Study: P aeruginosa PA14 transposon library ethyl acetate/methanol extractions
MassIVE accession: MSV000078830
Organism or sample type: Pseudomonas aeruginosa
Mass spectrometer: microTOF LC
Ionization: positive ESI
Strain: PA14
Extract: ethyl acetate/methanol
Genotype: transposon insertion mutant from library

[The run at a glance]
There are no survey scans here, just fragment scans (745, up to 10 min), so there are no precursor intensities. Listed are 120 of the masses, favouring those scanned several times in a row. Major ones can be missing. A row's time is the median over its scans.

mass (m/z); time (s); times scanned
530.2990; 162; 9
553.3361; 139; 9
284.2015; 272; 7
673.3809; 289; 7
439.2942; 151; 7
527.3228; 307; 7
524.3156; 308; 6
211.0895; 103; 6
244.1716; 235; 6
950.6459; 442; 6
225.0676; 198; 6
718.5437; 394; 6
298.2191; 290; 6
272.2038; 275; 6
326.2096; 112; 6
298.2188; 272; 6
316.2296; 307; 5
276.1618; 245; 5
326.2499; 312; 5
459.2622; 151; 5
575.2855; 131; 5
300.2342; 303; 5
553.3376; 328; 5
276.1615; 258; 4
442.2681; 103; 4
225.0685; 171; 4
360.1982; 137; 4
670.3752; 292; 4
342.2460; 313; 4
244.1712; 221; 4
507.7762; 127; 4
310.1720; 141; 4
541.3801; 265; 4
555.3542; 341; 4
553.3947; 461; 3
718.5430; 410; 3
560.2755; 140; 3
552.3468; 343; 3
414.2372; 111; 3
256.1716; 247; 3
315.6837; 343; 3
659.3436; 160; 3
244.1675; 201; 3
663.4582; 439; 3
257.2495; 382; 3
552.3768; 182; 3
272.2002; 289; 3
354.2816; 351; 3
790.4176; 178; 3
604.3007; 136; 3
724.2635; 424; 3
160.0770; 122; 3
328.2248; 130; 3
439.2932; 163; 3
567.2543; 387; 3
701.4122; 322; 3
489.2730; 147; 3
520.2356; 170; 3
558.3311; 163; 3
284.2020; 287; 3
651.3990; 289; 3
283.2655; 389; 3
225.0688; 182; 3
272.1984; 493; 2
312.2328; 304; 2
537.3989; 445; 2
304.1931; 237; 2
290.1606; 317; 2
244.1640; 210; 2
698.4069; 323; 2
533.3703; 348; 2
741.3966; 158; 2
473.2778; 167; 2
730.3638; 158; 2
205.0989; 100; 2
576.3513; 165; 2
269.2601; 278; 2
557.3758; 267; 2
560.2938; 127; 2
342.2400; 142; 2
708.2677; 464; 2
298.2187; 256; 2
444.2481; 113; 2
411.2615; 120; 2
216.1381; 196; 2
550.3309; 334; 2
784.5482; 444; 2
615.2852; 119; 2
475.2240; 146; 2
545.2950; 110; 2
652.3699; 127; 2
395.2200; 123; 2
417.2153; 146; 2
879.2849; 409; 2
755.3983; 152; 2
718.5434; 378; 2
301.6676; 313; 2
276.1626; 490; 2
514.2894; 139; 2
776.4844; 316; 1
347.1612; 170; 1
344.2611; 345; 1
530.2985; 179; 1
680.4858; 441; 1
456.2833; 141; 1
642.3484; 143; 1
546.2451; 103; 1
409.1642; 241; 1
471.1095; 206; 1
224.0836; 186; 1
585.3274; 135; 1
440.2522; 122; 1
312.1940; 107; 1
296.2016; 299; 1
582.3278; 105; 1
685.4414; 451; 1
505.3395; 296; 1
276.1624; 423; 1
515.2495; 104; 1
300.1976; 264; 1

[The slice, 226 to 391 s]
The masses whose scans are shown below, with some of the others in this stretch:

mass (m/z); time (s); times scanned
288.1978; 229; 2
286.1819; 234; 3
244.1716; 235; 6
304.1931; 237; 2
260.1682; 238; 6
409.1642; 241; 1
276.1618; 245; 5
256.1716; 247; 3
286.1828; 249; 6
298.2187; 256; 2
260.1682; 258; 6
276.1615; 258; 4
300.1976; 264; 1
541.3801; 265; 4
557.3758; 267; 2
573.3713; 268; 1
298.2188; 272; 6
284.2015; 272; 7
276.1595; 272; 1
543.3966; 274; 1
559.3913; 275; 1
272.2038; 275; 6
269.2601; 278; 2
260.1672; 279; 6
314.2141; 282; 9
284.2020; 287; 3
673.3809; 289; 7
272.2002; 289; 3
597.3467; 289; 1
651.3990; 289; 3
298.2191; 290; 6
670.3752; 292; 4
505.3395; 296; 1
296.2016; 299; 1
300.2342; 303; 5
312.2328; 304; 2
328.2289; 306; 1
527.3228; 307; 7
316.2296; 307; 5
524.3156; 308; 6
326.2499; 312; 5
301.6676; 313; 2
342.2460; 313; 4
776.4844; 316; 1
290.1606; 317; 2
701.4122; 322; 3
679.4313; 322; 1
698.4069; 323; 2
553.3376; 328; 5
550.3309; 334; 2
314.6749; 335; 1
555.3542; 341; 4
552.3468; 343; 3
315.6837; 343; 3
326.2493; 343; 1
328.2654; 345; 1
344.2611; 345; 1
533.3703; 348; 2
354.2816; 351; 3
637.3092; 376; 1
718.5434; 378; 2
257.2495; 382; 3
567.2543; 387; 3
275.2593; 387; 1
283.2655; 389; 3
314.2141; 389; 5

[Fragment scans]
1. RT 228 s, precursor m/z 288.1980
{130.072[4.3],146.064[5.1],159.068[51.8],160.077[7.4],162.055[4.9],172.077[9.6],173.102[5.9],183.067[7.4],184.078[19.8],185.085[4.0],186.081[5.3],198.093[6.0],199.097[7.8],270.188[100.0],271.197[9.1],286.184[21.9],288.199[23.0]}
Ion formula probably C18H26NO2+. This scan alone may not settle the call.
Peaks:
  270.188 = C18H24NO+ loss of H2O
  172.077 = C11H10NO+
  162.055 = C9H8NO2+
  160.077 = C10H10NO+

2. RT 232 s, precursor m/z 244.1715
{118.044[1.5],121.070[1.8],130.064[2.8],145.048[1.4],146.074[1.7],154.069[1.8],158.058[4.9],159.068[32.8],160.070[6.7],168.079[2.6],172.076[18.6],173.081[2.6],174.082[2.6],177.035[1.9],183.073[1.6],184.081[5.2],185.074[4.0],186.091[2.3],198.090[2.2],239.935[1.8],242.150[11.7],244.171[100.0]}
[M+H]+ of C16H21NO, probably HHQ, CCCCCCCc1cc(=O)c2ccccc2[nH]1. This scan alone may not settle the call.
Chance of each structure for C16H21NO [M+H]+:
  HHQ, CCCCCCCc1cc(=O)c2ccccc2[nH]1: 0.75
  not listed: 0.25
Peaks:
  244.171 = C16H22NO+ precursor
  186.091 = C12H12NO+ loss of C4H10
  172.076 = C11H10NO+ loss of C5H12
  130.064 = C9H8N+

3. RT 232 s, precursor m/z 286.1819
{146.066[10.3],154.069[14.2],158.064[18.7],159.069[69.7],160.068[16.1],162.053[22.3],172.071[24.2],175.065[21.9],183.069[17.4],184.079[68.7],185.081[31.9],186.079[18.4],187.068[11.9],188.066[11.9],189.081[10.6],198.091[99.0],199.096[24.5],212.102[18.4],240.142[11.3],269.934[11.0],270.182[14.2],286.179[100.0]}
Likely formula C18H23NO2 ([M+H]+, ion C18H24NO2+).

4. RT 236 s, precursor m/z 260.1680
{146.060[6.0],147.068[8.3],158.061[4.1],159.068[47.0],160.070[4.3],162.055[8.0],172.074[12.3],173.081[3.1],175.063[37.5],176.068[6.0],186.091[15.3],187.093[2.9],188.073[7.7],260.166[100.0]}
Likely calcium adduct ion: CaC15H26N+.

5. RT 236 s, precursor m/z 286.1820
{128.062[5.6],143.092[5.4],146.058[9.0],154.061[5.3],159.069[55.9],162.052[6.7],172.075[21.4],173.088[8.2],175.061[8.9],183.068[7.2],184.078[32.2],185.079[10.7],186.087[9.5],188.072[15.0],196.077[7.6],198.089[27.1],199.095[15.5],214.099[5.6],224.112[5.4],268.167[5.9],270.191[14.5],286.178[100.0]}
Tentatively 1-hydroxy-2-(non-1-en-1-yl)quinolin-4-one, CCCCCCCC=Cc1cc(=O)c2ccccc2n1O (C18H23NO2, [M+H]+). Likely class: Quinolines and derivatives.
Chance of each structure for C18H23NO2 [M+H]+:
  1-hydroxy-2-(non-1-en-1-yl)quinolin-4-one, CCCCCCCC=Cc1cc(=O)c2ccccc2n1O: 0.51
  CCCCCC=CCc1c(C)c(O)c2ccccc2[n+]1[O-]: 0.17
  not listed: 0.32
Peaks:
  286.178 = C18H24NO2+ precursor
  268.167 = C18H22NO+ loss of H2O
  188.072 = C11H10NO2+ loss of C7H14
  172.075 = C11H10NO+
  146.058 = C9H8NO+

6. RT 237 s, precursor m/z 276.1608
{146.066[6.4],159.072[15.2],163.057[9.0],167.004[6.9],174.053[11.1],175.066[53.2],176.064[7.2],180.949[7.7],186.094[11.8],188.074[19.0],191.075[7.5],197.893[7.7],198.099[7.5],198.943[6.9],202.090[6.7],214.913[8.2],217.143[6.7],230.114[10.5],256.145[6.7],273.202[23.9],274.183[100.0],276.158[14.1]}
Ion formula probably C16H22NO3+. This scan alone may not settle the call. Some main peaks are unassigned, so the spectrum may be mixed.

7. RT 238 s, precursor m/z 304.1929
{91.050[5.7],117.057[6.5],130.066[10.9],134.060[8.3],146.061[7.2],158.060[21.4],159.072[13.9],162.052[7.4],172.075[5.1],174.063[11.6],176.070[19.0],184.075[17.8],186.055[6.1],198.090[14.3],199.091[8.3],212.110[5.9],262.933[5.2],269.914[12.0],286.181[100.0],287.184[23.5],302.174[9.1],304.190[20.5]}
Ion formula probably C18H26NO3+.
Peaks:
  304.190 = C18H26NO3+ precursor
  286.181 = C18H24NO2+ loss of H2O
  176.070 = C10H10NO2+
  172.075 = C11H10NO+
  158.060 = C10H8NO+
  146.061 = C9H8NO+
  134.060 = C8H8NO+
  130.066 = C9H8N+

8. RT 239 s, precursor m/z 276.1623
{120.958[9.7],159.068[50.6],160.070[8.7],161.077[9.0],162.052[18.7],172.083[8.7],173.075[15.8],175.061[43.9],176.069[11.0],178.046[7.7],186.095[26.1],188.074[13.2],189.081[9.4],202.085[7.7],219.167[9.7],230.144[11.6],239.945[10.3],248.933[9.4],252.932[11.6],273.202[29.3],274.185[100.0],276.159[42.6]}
Ion formula probably C16H22NO3+. This scan alone may not settle the call. Some main peaks are unassigned, so the spectrum may be mixed.

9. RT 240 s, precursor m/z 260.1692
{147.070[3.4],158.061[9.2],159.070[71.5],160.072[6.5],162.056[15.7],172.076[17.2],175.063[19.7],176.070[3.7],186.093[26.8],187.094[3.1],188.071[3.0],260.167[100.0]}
Likely calcium adduct ion: CaC15H26N+.

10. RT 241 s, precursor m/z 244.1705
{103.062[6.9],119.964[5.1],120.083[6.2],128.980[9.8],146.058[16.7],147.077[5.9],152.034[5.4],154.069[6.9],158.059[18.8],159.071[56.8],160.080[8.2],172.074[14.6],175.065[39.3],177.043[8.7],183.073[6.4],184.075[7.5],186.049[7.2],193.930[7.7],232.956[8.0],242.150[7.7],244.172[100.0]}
Ion formula probably C16H22NO+.

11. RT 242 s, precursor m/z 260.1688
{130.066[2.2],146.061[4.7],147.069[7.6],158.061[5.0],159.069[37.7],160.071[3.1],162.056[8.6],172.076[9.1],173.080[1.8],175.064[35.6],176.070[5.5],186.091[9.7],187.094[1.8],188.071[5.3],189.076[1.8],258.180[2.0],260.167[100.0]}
Likely calcium adduct ion: CaC15H26N+.

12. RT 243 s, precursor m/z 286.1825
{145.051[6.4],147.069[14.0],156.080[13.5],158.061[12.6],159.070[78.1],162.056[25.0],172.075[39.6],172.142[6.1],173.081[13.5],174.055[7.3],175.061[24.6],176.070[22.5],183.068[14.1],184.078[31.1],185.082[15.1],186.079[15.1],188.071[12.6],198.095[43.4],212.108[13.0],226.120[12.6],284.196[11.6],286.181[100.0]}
Tentatively 1-hydroxy-2-(non-1-en-1-yl)quinolin-4-one, CCCCCCCC=Cc1cc(=O)c2ccccc2n1O (C18H23NO2, [M+H]+).
Chance of each structure for C18H23NO2 [M+H]+:
  1-hydroxy-2-(non-1-en-1-yl)quinolin-4-one, CCCCCCCC=Cc1cc(=O)c2ccccc2n1O: 0.56
  CCCCCC=CCc1c(C)c(O)c2ccccc2[n+]1[O-]: 0.17
  not listed: 0.27
Peaks:
  286.181 = C18H24NO2+ precursor
  226.120 = C15H16NO+ loss of C3H8O
  212.108 = C14H14NO+ loss of C4H10O
  188.071 = C11H10NO2+ loss of C7H14
  184.078 = C12H10NO+
  176.070 = C10H10NO2+
  174.055 = C10H8NO2+
  172.075 = C11H10NO+
  162.056 = C9H8NO2+
  158.061 = C10H8NO+
  156.080 = C11H10N+

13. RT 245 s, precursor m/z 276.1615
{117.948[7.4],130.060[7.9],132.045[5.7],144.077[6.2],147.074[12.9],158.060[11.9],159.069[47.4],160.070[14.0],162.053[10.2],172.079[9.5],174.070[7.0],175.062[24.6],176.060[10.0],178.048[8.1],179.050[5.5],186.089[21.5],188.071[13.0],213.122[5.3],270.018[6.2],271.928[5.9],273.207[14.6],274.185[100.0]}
Ion formula probably C16H22NO3+. This scan alone may not settle the call.

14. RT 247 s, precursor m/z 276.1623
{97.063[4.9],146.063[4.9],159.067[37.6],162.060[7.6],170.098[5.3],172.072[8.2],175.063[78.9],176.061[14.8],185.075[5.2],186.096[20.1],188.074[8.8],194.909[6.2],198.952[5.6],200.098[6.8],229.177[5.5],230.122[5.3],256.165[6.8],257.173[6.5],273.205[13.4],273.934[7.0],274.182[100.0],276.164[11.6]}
Ion formula probably C16H22NO3+. This scan alone may not settle the call.

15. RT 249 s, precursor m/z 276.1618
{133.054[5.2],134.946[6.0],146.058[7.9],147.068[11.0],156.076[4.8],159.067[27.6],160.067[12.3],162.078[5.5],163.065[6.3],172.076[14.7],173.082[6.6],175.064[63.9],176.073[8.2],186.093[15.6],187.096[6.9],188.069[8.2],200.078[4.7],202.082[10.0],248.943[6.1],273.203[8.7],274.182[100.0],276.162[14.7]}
Likely formula C16H21NO3 ([M+H]+, ion C16H22NO3+). This scan alone may not settle the call.
Chance of each structure:
  2-heptyl-1,3-dihydroxyquinolin-4-one, CCCCCCCc1c(O)c(=O)c2ccccc2n1O as [M+H]+: 0.11
  1-hydroxy-2-(7-hydroxyheptyl)quinolin-1-ium-4-ol, OCCCCCCCc1cc(O)c2ccccc2[n+]1O as [M+H]+: 0.09
  3-hydroxy-2-(7-hydroxyheptyl)-1H-quinolin-4-one, OCCCCCCCc1nc2ccccc2c(O)c1O as [M+H]+ (in silico): 0.09
  not listed: 0.71
Peaks:
  276.162 = C16H22NO3+ precursor
  188.069 = C11H10NO2+ loss of C5H12O
  186.093 = C12H12NO+ loss of C4H10O2
  172.076 = C11H10NO+

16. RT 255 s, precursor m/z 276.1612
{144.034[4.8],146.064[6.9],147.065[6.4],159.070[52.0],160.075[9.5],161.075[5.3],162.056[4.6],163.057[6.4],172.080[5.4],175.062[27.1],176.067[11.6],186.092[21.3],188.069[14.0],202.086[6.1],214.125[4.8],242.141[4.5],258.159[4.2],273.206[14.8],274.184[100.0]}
Ion formula probably C16H22NO3+. This scan alone may not settle the call. Some main peaks are unassigned, so the spectrum may be mixed.

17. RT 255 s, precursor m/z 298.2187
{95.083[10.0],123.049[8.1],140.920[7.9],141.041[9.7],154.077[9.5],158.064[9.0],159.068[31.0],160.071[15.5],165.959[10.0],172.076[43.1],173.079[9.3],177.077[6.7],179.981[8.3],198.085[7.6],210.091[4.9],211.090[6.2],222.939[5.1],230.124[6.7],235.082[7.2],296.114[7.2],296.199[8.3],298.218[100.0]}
Likely formula C20H27NO ([M+H]+, ion C20H28NO+).

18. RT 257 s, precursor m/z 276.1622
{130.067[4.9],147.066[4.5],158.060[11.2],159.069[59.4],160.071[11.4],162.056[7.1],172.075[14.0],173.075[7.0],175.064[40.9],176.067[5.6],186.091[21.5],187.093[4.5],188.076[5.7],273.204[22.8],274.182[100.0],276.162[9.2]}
Ion formula probably C16H22NO3+. This scan alone may not settle the call.
Chance of each structure:
  2-heptyl-1,3-dihydroxyquinolin-4-one, CCCCCCCc1c(O)c(=O)c2ccccc2n1O as [M+H]+: 0.10
  1-hydroxy-2-(7-hydroxyheptyl)quinolin-1-ium-4-ol, OCCCCCCCc1cc(O)c2ccccc2[n+]1O as [M+H]+: 0.08
  3-hydroxy-2-(7-hydroxyheptyl)-1H-quinolin-4-one, OCCCCCCCc1nc2ccccc2c(O)c1O as [M+H]+ (in silico): 0.08
  not listed: 0.74
Peaks:
  276.162 = C16H22NO3+ precursor
  186.091 = C12H12NO+ loss of C4H10O2
  172.075 = C11H10NO+
  162.056 = C9H8NO2+
  158.060 = C10H8NO+

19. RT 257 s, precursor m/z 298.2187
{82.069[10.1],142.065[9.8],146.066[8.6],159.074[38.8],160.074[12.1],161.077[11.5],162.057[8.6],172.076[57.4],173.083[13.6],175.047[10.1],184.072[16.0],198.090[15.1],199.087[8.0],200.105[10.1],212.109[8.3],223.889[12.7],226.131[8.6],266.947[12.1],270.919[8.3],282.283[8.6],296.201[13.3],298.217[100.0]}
Ion formula probably C20H28NO+. This scan alone may not settle the call.

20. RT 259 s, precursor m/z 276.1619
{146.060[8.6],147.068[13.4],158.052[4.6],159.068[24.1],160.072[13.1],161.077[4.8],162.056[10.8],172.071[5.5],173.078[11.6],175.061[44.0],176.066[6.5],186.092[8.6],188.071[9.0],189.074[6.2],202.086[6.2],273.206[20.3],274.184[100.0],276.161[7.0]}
Ion formula probably C16H22NO3+. This scan alone may not settle the call. Some main peaks are unassigned, so the spectrum may be mixed.

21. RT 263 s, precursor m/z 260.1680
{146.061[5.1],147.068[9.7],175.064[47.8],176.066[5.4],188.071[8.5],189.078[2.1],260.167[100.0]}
Likely formula C16H21NO2 ([M+H]+, ion C16H22NO2+).
Chance of each structure for C16H21NO2 [M+H]+:
  2-heptyl-3-hydroxy-4(1H)-Quinolone, CCCCCCCc1nc2ccccc2c(O)c1O: 0.26
  not listed: 0.74
Peaks:
  260.167 = C16H22NO2+ precursor
  188.071 = C11H10NO2+ loss of C5H12
  146.061 = C9H8NO+

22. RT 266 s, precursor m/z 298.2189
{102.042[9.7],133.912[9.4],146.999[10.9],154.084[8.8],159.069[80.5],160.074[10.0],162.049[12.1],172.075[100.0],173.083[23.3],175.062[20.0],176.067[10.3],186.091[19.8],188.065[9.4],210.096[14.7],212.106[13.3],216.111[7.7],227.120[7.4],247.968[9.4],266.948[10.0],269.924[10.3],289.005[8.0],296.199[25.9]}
Likely formula C20H27NO ([M+H]+, ion C20H28NO+).
Chance of each structure for C20H27NO [M+H]+:
  2-[(Z)-undec-4-enyl]-1H-quinolin-4-one, CCCCCCC=CCCCc1cc(=O)c2ccccc2[nH]1: 0.31
  3-ethyl-2-non-1-enyl-1H-quinolin-4-one, CCCCCCCC=Cc1[nH]c2ccccc2c(=O)c1CC: 0.05
  2-undec-3-enyl-1H-quinolin-4-one, CCCCCCCC=CCCc1cc(=O)c2ccccc2[nH]1: 0.04
  not listed: 0.60
Peaks:
  212.106 = C14H14NO+ loss of C6H14
  186.091 = C12H12NO+
  172.075 = C11H10NO+

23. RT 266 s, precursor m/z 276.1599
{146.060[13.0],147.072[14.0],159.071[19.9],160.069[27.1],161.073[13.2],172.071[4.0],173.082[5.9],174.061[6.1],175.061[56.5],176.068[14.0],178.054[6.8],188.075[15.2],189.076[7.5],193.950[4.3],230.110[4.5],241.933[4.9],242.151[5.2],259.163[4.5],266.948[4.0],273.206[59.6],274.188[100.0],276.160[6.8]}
Likely formula C16H21NO3 ([M+H]+, ion C16H22NO3+). Some main peaks are unassigned, so the spectrum may be mixed.

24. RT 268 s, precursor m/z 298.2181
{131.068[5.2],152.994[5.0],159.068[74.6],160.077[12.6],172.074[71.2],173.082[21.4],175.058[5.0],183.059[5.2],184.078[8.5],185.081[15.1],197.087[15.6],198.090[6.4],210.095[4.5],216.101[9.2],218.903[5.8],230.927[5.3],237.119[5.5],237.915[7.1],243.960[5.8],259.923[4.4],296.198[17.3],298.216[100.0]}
[M+H]+ of C20H27NO; a weak lead is CCCCCCCCC=CCc1cc(=O)c2ccccc2[nH]1 or something close to it. Likely class: Quinolines and derivatives.
Chance of each structure for C20H27NO [M+H]+:
  CCCCCCCCC=CCc1cc(=O)c2ccccc2[nH]1: 0.49
  2-[(E)-dec-1-enyl]-1-methylquinolin-4-one, CCCCCCCCC=Cc1cc(=O)c2ccccc2n1C: 0.06
  2-octyl-1-prop-1-enylquinolin-4-one, CC=Cn1c(CCCCCCCC)cc(=O)c2ccccc21: 0.04
  not listed: 0.41
Peaks:
  298.216 = C20H28NO+ precursor
  172.074 = C11H10NO+
  160.077 = C10H10NO+

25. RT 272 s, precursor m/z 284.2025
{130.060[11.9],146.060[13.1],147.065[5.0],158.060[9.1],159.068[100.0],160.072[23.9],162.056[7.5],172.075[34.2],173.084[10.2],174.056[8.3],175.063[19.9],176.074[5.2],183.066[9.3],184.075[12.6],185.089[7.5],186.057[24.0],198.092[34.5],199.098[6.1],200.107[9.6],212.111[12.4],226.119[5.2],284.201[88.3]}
Likely formula C19H25NO ([M+H]+, ion C19H26NO+). Likely class: Quinolines and derivatives.
Chance of each structure for C19H25NO [M+H]+:
  CCCCCCCCC=Cc1cc(=O)c2ccccc2[nH]1 (in silico): 0.13
  3-methyl-2-[(E)-non-1-enyl]-1H-quinolin-4-one, CCCCCCCC=Cc1[nH]c2ccccc2c(=O)c1C: 0.03
  not listed: 0.84
Peaks:
  284.201 = C19H26NO+ precursor
  200.107 = C13H14NO+ loss of C6H12
  198.092 = C13H12NO+ loss of C6H14
  184.075 = C12H10NO+
  172.075 = C11H10NO+
  158.060 = C10H8NO+
  146.060 = C9H8NO+

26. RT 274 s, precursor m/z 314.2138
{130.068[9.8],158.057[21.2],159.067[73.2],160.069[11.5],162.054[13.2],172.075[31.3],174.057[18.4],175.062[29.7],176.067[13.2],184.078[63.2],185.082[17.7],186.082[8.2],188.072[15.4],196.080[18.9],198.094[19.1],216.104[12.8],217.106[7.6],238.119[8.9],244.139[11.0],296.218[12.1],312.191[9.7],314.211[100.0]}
Likely formula C20H27NO2 ([M+H]+, ion C20H28NO2+).

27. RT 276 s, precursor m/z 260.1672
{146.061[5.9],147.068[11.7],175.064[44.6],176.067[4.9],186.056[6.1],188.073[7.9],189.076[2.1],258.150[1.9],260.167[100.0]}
Likely formula C16H21NO2 ([M+H]+, ion C16H22NO2+).
Chance of each structure for C16H21NO2 [M+H]+:
  2-heptyl-3-hydroxy-4(1H)-Quinolone, CCCCCCCc1nc2ccccc2c(O)c1O: 0.39
  not listed: 0.61
Peaks:
  260.167 = C16H22NO2+ precursor
  188.073 = C11H10NO2+ loss of C5H12
  146.061 = C9H8NO+

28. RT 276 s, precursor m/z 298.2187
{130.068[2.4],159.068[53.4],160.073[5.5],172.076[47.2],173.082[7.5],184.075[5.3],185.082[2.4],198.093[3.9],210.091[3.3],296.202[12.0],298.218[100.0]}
[M+H]+ of C20H27NO; a weak lead is CCCCCCCCC=CCc1cc(=O)c2ccccc2[nH]1 or something close to it. Likely class: Quinolines and derivatives.
Peaks:
  298.218 = C20H28NO+ precursor
  198.093 = C13H12NO+
  184.075 = C12H10NO+
  172.076 = C11H10NO+

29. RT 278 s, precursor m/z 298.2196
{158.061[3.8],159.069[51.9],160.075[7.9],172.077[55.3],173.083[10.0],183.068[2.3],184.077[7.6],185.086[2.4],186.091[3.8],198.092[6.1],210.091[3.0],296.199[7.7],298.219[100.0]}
[M+H]+ of C20H27NO; a weak lead is CCCCCCCCC=CCc1cc(=O)c2ccccc2[nH]1 or something close to it. Likely class: Quinolines and derivatives. This scan alone may not settle the call.
Chance of each structure for C20H27NO [M+H]+:
  CCCCCCCCC=CCc1cc(=O)c2ccccc2[nH]1: 0.43
  2-[(E)-dec-1-enyl]-1-methylquinolin-4-one, CCCCCCCCC=Cc1cc(=O)c2ccccc2n1C: 0.04
  2-octyl-1-prop-1-enylquinolin-4-one, CC=Cn1c(CCCCCCCC)cc(=O)c2ccccc21: 0.04
  not listed: 0.49
Peaks:
  298.219 = C20H28NO+ precursor
  198.092 = C13H12NO+
  186.091 = C12H12NO+
  184.077 = C12H10NO+
  172.077 = C11H10NO+
  158.061 = C10H8NO+

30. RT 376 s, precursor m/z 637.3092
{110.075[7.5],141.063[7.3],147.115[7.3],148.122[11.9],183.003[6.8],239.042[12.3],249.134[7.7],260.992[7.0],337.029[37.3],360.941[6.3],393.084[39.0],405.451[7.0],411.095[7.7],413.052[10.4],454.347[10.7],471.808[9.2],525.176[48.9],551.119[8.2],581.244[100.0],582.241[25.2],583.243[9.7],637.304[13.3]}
Ion formula probably C33H51O8P2+.
Chance of each structure for C33H50O8P2 [M+H]+:
  CC(C)(C)c1ccc(OP2(=O)OCC3(CO2)COP(=O)(Oc2ccc(C(C)(C)C)cc2C(C)(C)C)OC3)c(C(C)(C)C)c1: 0.47
  not listed: 0.53
Peaks:
  637.304 = C33H51O8P2+ precursor
  581.244 = C29H43O8P2+ loss of C4H8
  525.176 = C25H35O8P2+
  413.052 = C17H19O8P2+
  393.084 = C15H23O8P2+
  239.042 = C4H17O7P2+
  147.115 = C11H15+

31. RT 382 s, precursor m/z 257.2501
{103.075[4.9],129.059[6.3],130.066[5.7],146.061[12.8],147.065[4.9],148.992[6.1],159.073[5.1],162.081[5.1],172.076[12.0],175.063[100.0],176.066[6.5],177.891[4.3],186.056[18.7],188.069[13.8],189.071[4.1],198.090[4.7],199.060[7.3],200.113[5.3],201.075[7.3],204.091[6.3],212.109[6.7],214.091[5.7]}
Ion formula probably C16H33O2+. This scan alone may not settle the call. Some main peaks are unassigned, so the spectrum may be mixed.

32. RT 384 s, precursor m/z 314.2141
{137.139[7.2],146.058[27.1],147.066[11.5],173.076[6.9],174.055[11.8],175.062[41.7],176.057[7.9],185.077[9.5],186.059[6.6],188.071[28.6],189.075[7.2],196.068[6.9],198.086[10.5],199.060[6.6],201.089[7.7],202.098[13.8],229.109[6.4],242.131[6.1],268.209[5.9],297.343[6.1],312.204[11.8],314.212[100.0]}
Ion formula probably C20H28NO2+.

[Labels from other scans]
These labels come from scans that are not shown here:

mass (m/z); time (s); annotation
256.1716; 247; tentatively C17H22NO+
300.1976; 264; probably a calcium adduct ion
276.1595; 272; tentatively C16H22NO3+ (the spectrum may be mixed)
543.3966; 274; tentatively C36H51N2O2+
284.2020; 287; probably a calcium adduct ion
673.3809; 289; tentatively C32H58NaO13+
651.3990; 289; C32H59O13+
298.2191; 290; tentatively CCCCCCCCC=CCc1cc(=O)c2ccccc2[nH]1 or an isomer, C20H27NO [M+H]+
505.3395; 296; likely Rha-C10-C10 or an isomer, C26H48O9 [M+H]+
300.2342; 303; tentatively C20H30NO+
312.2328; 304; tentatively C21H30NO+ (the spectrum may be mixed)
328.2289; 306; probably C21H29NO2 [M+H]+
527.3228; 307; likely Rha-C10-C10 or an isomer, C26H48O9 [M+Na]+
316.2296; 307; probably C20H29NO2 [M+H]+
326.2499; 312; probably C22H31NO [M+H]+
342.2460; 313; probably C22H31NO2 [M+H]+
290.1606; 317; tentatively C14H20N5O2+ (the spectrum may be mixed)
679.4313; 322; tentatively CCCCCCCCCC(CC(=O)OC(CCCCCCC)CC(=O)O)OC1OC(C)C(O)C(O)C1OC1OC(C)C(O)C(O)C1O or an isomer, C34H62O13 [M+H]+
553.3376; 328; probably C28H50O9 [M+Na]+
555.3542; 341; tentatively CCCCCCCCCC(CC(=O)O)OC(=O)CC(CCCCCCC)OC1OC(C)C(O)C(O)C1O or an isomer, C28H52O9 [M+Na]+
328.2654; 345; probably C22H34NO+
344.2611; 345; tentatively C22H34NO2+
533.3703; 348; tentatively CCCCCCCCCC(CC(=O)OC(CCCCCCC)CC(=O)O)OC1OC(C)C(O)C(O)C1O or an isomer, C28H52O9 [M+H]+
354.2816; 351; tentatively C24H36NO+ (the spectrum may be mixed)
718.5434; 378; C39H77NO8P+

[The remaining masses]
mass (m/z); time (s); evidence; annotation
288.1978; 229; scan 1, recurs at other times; tentatively C18H26NO2+ (perhaps background, or a peak's tail)
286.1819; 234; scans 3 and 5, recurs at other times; tentatively 1-hydroxy-2-(non-1-en-1-yl)quinolin-4-one, C18H23NO2 [M+H]+ (perhaps background, or a peak's tail)
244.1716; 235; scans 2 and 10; likely HHQ, C16H21NO [M+H]+
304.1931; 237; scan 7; tentatively C18H26NO3+
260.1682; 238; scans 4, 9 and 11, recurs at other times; probably a calcium adduct ion (perhaps background, or a peak's tail)
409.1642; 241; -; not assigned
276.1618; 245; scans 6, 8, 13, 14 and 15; probably C16H21NO3 [M+H]+
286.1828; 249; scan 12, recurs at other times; tentatively 1-hydroxy-2-(non-1-en-1-yl)quinolin-4-one, C18H23NO2 [M+H]+ (perhaps background, or a peak's tail)
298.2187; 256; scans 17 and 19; probably C20H27NO [M+H]+
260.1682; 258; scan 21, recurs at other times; probably C16H21NO2 [M+H]+ (perhaps background, or a peak's tail)
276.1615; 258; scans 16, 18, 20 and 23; probably C16H21NO3 [M+H]+ (the spectrum may be mixed)
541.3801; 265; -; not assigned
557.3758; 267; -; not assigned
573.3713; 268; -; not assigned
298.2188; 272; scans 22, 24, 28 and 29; tentatively CCCCCCCCC=CCc1cc(=O)c2ccccc2[nH]1 or an isomer, C20H27NO [M+H]+
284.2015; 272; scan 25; probably C19H25NO [M+H]+
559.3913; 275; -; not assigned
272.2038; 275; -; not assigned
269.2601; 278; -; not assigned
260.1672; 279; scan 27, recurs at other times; probably C16H21NO2 [M+H]+ (perhaps background, or a peak's tail)
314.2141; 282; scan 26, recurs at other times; probably C20H27NO2 [M+H]+ (perhaps background, or a peak's tail)
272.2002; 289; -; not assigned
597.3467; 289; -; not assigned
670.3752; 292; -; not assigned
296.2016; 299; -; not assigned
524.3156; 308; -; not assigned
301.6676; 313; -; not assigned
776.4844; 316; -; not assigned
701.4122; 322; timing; probably [M+Na]+ of the molecule that gives 679.4313 (C34H62O13)
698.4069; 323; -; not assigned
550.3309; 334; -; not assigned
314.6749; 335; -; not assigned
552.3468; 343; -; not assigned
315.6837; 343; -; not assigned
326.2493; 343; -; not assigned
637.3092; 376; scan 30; tentatively C33H51O8P2+
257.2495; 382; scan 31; tentatively C16H33O2+ (the spectrum may be mixed)
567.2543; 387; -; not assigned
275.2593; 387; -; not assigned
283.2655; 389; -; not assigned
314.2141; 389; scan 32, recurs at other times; tentatively C20H28NO2+ (perhaps background, or a peak's tail)

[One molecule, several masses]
- At 322 s, 2 masses probably come from one molecule, tentatively CCCCCCCCCC(CC(=O)OC(CCCCCCC)CC(=O)O)OC1OC(C)C(O)C(O)C1OC1OC(C)C(O)C(O)C1O or an isomer (C34H62O13): 679.4313 [M+H]+ and 701.4122 [M+Na]+.